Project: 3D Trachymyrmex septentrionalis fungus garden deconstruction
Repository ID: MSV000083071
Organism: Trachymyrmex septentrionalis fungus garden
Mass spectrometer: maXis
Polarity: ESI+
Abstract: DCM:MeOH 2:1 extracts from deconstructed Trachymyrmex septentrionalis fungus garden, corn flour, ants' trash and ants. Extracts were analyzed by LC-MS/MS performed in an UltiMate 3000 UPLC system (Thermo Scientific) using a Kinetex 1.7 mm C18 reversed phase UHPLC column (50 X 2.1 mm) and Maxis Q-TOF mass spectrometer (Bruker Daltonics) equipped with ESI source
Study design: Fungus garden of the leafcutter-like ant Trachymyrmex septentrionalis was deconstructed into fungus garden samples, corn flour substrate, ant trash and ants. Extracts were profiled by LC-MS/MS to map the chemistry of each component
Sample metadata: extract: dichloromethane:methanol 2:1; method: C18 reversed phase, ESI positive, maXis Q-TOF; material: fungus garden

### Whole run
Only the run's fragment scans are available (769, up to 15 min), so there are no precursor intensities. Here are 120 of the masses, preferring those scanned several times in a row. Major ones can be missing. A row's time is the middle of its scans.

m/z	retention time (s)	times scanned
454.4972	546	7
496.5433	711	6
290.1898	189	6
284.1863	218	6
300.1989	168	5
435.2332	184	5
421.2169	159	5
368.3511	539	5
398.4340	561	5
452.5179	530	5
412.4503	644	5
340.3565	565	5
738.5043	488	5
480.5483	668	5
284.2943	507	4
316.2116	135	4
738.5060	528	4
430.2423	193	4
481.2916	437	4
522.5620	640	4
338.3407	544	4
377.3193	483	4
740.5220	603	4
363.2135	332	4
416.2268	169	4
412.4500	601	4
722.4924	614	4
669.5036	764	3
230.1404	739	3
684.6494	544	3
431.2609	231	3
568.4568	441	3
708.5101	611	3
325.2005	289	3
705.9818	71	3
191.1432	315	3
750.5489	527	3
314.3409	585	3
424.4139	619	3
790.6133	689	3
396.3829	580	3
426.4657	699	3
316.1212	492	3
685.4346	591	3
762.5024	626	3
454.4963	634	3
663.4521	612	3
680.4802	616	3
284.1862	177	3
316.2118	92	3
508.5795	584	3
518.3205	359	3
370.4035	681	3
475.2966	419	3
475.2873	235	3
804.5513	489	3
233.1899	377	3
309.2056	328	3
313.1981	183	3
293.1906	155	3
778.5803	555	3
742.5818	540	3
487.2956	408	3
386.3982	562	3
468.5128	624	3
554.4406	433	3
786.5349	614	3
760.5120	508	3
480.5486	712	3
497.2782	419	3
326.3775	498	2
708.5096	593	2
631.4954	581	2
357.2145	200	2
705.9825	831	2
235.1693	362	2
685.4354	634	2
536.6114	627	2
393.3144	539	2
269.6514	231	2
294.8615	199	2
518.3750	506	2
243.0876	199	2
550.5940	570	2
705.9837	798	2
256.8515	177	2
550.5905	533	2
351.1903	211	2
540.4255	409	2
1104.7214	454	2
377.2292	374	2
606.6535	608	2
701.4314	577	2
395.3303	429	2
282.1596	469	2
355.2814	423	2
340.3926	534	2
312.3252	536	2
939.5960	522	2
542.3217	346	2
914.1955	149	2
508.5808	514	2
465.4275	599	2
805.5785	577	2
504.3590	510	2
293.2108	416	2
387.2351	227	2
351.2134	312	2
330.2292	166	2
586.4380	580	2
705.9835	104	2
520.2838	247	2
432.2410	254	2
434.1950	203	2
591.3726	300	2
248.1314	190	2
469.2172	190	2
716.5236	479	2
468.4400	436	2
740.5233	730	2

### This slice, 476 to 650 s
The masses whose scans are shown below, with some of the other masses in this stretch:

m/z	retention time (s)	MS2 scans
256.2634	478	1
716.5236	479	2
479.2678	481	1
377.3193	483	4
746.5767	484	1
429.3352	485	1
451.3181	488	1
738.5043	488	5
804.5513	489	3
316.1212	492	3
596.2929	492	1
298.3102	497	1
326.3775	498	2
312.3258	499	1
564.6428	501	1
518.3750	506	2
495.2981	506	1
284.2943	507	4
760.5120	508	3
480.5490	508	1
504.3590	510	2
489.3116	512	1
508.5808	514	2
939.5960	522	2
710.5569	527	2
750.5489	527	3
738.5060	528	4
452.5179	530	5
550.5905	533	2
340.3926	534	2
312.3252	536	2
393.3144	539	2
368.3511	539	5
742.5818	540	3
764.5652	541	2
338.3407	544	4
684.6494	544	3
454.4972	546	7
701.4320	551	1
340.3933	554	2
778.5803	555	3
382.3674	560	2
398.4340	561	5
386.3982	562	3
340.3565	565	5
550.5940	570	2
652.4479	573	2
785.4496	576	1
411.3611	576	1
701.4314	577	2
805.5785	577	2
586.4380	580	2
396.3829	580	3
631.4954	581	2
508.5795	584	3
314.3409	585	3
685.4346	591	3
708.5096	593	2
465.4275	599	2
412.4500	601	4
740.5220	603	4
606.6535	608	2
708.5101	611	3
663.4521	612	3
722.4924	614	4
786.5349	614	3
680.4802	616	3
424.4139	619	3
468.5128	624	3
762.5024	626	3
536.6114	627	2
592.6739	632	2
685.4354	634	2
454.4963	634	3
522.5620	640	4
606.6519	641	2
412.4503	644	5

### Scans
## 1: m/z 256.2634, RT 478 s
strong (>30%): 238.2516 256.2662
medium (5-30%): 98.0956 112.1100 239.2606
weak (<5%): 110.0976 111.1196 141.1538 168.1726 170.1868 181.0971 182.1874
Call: Composition C16H34NO+; not identified further. This scan alone may not settle the call.

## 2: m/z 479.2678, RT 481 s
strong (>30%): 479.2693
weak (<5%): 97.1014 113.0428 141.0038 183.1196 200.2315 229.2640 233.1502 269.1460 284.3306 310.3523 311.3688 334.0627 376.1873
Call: Ion formula probably C28H41NaO3P+. This ion alone may not settle the call.

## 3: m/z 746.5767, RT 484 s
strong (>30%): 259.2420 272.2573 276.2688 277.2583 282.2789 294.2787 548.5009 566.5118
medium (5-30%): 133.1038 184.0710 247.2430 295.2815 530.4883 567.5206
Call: Tentatively the lipid HexCer 35:1;O4 (C41H79NO10, [M+H]+). This scan alone may not settle the call.
Peak formulas, by exact mass: 247.2430 C18H31+ | 259.2420 C19H31+ | 276.2688 C19H34N+ | 282.2789 C18H36NO+ | 294.2787 C19H36NO+ | 548.5009 C39H64O+•

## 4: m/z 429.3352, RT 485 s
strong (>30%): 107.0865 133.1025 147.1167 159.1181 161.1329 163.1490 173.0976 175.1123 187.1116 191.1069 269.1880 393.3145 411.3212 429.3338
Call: Level 3: C28H44O3 | [M+H]+ | Ergosterol peroxide or isomer | CC(C)C(C)C=CC(C)C1CCC2C1(C)CCC1C23C=CC2(CC(O)CCC12C)OO3. Compound class: Lipids and lipid-like molecules / Steroids and steroid derivatives.
Peak formulas, by exact mass: 107.0865 C8H11+ | 133.1025 C10H13+ | 147.1167 C11H15+ | 159.1181 C12H15+ | 163.1490 C12H19+ | 173.0976 C12H13O+ | 175.1123 C12H15O+ | 187.1116 C13H15O+ | 191.1069 C12H15O2+ | 393.3145 C28H41O+ (loss of 2 H2O) | 429.3338 C28H45O3+ precursor

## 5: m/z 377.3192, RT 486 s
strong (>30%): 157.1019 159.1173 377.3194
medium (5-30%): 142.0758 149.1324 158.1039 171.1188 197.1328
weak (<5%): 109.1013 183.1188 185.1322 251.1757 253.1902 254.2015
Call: Ion formula probably C28H41+.
Peak formulas, by exact mass: 109.1013 C8H13+ | 149.1324 C11H17+ | 157.1019 C12H13+ | 159.1173 C12H15+ | 197.1328 C15H17+ | 377.3194 C28H41+ precursor

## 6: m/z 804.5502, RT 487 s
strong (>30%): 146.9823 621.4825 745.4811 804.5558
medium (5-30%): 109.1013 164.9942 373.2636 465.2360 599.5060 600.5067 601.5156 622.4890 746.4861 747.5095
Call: Tentatively the lipid PC 36:4 (C44H80NO8P, [M+Na]+).
Peak formulas, by exact mass: 109.1013 C8H13+ | 146.9823 C2H5NaO4P+ | 745.4811 C41H71NaO8P+ (loss of C3H9N) | 746.4861 C41H72NaO8P+• | 804.5558 C44H80NNaO8P+ precursor

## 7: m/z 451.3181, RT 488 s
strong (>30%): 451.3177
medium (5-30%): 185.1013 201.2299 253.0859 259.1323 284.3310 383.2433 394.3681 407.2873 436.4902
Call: Elutes with scan 4, and together they fit one molecule, C28H44O3, as [M+H]+ there and [M+Na]+ here. That would make the ion C28H44NaO3+.

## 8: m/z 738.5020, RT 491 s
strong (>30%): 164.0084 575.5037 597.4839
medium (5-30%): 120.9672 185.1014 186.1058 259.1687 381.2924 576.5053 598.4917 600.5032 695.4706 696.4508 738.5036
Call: Likely the lipid PE 34:2 (C39H74NO8P, [M+Na]+).
Peak formulas, by exact mass: 164.0084 C2H8NNaO4P+ | 597.4839 C37H66NaO4+ | 598.4917 C33H70NNaO4P+ | 600.5032 C38H66NO4+ | 738.5036 C39H74NNaO8P+ precursor

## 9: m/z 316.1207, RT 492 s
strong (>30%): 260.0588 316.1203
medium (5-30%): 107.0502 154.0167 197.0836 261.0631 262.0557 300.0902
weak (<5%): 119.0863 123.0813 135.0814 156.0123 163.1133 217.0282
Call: Likely Bumetrizole, Cc1cc(-n2nc3ccc(Cl)cc3n2)c(O)c(C(C)(C)C)c1 (C17H18ClN3O, [M+H]+). Likely class: Azoles.
Peak formulas, by exact mass: 107.0502 C7H7O+ | 119.0863 C9H11+ | 123.0813 C8H11O+ | 135.0814 C9H11O+ | 154.0167 C6H5ClN3+ (*n1nc2ccc(Cl)cc2n1) | 163.1133 C11H15O+ (*c1cc(C)cc(C(C)(C)C)c1O) | 197.0836 C10H14ClN2+ | 260.0588 C13H11ClN3O+ (*c1cc(C)cc(-n2nc3ccc(Cl)cc3n2)c1O) | 300.0902 C16H15ClN3O+ (loss of CH4) | 316.1203 C17H19ClN3O+ precursor
Candidates for C17H18ClN3O [M+H]+, with the chance of each: Bumetrizole, Cc1cc(-n2nc3ccc(Cl)cc3n2)c(O)c(C(C)(C)C)c1 (0.83) | not listed (0.17)

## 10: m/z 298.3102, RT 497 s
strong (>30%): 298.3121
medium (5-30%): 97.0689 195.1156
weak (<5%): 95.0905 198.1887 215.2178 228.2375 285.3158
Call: Ion formula probably C19H40NO+.

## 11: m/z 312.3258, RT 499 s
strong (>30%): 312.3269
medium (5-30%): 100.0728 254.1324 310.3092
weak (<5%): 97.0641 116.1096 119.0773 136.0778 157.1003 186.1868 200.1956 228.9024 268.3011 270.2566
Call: Ion formula probably C20H42NO+.

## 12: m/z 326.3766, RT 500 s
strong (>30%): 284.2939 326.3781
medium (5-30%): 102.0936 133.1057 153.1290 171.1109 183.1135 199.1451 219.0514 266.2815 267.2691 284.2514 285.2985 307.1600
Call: Ion formula probably C22H48N+. This scan alone may not settle the call.

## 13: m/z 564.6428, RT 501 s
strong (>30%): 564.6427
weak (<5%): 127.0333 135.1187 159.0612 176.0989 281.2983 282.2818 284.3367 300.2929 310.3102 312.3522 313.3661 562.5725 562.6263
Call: Ion formula probably C39H82N+.

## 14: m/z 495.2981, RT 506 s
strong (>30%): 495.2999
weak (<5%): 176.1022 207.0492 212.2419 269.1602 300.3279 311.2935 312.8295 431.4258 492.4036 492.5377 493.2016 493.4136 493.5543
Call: Composition C29H45NaO3P+; not identified further. This ion alone may not settle the call.

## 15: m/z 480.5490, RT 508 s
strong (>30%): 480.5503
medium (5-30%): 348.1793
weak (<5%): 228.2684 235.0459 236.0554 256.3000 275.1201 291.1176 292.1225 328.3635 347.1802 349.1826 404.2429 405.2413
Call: Ion formula probably C33H70N+. This scan alone may not settle the call.

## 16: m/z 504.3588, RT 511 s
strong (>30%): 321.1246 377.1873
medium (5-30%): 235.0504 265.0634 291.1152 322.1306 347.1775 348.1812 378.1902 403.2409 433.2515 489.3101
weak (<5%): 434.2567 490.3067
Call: Ion formula probably C30H51NO3P+. Some main peaks are unassigned, so the spectrum may be mixed.

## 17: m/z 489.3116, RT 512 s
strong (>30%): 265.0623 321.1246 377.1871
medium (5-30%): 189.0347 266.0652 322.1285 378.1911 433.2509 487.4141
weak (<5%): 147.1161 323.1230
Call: Ion C29H46O4P+, likely [M+H]+ of C29H45O4P; structure open. Likely class: Organic phosphoric acids and derivatives.
Peak formulas, by exact mass: 265.0623 C13H14O4P+ | 321.1246 C17H22O4P+ | 377.1871 C21H30O4P+ | 433.2509 C25H38O4P+ (loss of C4H8)

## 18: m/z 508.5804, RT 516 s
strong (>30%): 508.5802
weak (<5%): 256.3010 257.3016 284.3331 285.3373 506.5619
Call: Composition C35H74N+; not identified further. Likely class: Organonitrogen compounds.
Peak formulas, by exact mass: 256.3010 C17H38N+ | 284.3331 C19H42N+ | 508.5802 C35H74N+ precursor
Candidates, with the chance of each: N-hexadecyl-N-methyloctadecan-1-amine, CCCCCCCCCCCCCCCCCCN(C)CCCCCCCCCCCCCCCC as [M+H]+ (0.12) | dimethyl-octadecyl-pentadecylazanium, CCCCCCCCCCCCCCCCCC[N+](C)(C)CCCCCCCCCCCCCCC as [M]+ (0.10) | not listed (0.78)

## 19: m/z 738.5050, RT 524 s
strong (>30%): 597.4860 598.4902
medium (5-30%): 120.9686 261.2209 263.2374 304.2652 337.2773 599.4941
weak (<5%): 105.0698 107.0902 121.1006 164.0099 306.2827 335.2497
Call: phosphatidylethanolamine; PE 36:5; C41H72NO8P; [M+H]+.
Peak formulas, by exact mass: 105.0698 C8H9+ | 120.9686 C2H2O4P+ | 121.1006 C9H13+ | 261.2209 C18H29O+ | 263.2374 C18H31O+ | 304.2652 C20H34NO+

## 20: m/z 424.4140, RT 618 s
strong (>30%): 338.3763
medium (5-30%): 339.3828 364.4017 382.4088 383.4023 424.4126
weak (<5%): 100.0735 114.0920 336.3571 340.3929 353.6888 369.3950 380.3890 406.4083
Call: Composition C27H54NO2+; not identified further. This scan alone may not settle the call.

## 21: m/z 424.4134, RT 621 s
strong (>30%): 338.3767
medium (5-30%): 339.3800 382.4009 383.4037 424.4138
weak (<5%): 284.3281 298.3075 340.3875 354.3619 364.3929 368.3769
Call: Ion formula probably C27H54NO2+. This scan alone may not settle the call.

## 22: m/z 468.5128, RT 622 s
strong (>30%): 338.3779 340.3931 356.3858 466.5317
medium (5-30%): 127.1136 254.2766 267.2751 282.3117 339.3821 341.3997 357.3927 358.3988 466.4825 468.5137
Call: Ion formula probably C31H66NO+.

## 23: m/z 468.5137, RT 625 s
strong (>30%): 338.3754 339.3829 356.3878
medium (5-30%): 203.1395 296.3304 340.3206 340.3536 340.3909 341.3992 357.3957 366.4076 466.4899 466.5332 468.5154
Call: Ion formula probably C31H66NO+.

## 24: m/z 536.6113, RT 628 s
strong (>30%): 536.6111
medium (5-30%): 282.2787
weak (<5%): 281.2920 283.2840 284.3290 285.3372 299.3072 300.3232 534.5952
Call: Ion formula probably C37H78N+.

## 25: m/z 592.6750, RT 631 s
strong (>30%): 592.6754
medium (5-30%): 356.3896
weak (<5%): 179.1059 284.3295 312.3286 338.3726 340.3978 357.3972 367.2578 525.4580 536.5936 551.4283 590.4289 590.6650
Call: Composition C41H86N+; not identified further. This scan alone may not settle the call.

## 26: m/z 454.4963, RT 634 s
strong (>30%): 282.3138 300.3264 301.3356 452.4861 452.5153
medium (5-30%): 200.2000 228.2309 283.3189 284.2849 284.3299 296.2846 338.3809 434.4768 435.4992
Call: Ion formula probably C30H64NO+. This scan alone may not settle the call.

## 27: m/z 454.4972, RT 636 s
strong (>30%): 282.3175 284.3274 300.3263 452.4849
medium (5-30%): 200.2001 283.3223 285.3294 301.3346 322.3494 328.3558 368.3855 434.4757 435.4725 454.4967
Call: Ion formula probably C30H64NO+. This scan alone may not settle the call.

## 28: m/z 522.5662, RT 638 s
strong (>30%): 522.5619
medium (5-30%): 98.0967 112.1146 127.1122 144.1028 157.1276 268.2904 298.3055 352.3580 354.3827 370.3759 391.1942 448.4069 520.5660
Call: Fragments with one fitting formula: 144.1028 C7H14NO2+, 98.0967 C6H12N+.

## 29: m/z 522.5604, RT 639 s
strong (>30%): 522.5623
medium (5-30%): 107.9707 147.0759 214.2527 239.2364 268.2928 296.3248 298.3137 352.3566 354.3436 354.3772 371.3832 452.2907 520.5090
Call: Ion formula probably C35H72NO+. This scan alone may not settle the call.

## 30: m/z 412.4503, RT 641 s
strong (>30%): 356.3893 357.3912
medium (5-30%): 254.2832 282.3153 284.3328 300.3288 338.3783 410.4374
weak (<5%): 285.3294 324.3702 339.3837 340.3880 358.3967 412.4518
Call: Ion formula probably C27H58NO+.
Peak formulas, by exact mass: 282.3153 C19H40N+ | 284.3328 C19H42N+ | 300.3288 C19H42NO+ | 338.3783 C23H48N+ (loss of C4H10O) | 356.3893 C23H50NO+ (loss of C4H8) | 412.4518 C27H58NO+ precursor

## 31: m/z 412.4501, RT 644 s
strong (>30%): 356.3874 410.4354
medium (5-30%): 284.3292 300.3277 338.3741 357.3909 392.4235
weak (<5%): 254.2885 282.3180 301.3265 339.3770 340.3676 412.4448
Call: Ion formula probably C27H58NO+. This scan alone may not settle the call.

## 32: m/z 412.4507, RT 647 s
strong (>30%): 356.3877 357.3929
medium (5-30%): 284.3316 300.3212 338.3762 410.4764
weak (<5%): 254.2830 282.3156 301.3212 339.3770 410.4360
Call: Ion formula probably C27H58NO+. This scan alone may not settle the call.
Peak formulas, by exact mass: 284.3316 C19H42N+ | 356.3877 C23H50NO+ (loss of C4H8)

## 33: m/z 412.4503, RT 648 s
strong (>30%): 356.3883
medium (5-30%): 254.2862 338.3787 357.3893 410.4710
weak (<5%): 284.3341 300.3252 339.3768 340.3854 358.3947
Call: Ion formula probably C27H58NO+.
Peak formulas, by exact mass: 254.2862 C17H36N+ | 284.3341 C19H42N+ | 300.3252 C19H42NO+ | 338.3787 C23H48N+ (loss of C4H10O) | 356.3883 C23H50NO+ (loss of C4H8)

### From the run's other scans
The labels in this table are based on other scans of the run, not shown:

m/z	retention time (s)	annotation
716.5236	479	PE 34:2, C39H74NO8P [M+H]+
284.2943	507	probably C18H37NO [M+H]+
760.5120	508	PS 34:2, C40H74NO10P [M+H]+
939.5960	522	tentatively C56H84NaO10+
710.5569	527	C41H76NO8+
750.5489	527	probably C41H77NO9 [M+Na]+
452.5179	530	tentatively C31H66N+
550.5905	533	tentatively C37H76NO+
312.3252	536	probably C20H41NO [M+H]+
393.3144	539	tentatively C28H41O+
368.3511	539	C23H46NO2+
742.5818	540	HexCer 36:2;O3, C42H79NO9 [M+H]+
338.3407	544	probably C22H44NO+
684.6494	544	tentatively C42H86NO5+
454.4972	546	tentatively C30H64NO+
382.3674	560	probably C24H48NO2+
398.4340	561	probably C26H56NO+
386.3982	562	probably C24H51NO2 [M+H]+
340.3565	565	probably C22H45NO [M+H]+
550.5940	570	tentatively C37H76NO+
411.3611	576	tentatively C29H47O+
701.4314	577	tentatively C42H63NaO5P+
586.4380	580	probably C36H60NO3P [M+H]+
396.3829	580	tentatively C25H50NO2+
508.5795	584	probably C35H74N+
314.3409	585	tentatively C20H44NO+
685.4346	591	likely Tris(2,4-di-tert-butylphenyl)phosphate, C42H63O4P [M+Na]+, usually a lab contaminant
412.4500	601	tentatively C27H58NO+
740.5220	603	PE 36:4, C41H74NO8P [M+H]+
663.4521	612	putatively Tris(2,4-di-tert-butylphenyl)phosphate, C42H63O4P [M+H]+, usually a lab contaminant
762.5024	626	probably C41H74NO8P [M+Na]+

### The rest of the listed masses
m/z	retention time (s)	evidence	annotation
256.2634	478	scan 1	probably C16H34NO+
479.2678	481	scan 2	tentatively C28H41NaO3P+
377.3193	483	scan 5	tentatively C28H41+
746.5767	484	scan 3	tentatively HexCer 35:1;O4, C41H79NO10 [M+H]+
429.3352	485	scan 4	tentatively Ergosterol peroxide or an isomer, C28H44O3 [M+H]+
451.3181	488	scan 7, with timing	probably [M+Na]+ of the molecule that gives 429.3352 (tentatively Ergosterol peroxide or an isomer)
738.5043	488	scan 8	likely PE 34:2, C39H74NO8P [M+Na]+
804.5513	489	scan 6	tentatively PC 36:4, C44H80NO8P [M+Na]+
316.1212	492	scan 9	likely Bumetrizole, C17H18ClN3O [M+H]+, usually a lab contaminant
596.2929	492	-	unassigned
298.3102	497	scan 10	tentatively C19H40NO+
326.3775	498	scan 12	tentatively C22H48N+
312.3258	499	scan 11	tentatively C20H42NO+
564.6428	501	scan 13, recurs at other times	tentatively C39H82N+ (perhaps background, or a peak's tail)
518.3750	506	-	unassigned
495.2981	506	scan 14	probably C29H45NaO3P+
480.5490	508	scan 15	tentatively C33H70N+
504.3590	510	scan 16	tentatively C30H51NO3P+ (the spectrum may be mixed)
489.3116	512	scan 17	probably C29H45O4P [M+H]+
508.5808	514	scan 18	C35H74N+
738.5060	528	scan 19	PE 36:5, C41H72NO8P [M+H]+
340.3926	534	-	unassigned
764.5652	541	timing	probably [M+Na]+ of the molecule that gives 742.5818 (HexCer 36:2;O3)
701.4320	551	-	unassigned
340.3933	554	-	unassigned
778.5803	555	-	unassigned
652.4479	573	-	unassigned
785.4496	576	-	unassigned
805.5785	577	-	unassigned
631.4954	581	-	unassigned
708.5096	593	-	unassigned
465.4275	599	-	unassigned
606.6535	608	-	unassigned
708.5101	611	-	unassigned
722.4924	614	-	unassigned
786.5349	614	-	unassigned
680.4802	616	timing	probably [M+NH4]+ of the molecule that gives 663.4521 (putatively Tris(2,4-di-tert-butylphenyl)phosphate), usually a lab contaminant
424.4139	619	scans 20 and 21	probably C27H54NO2+
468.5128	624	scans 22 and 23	tentatively C31H66NO+
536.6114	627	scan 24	tentatively C37H78N+
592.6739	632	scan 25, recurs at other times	probably C41H86N+ (perhaps background, or a peak's tail)
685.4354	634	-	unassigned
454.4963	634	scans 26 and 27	tentatively C30H64NO+
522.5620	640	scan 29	tentatively C35H72NO+
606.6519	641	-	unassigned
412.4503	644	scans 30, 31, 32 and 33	tentatively C27H58NO+

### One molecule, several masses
- At 485 s, 2 masses probably come from one molecule, tentatively Ergosterol peroxide or an isomer (C28H44O3): 429.3352 [M+H]+ and 451.3181 [M+Na]+.
- At 540 s, 2 masses probably come from one molecule, HexCer 36:2;O3 (C42H79NO9): 742.5818 [M+H]+ and 764.5652 [M+Na]+.
- At 612 s, 2 masses probably come from one molecule, putatively Tris(2,4-di-tert-butylphenyl)phosphate (C42H63O4P), usually a lab contaminant: 663.4521 [M+H]+ and 680.4802 [M+NH4]+.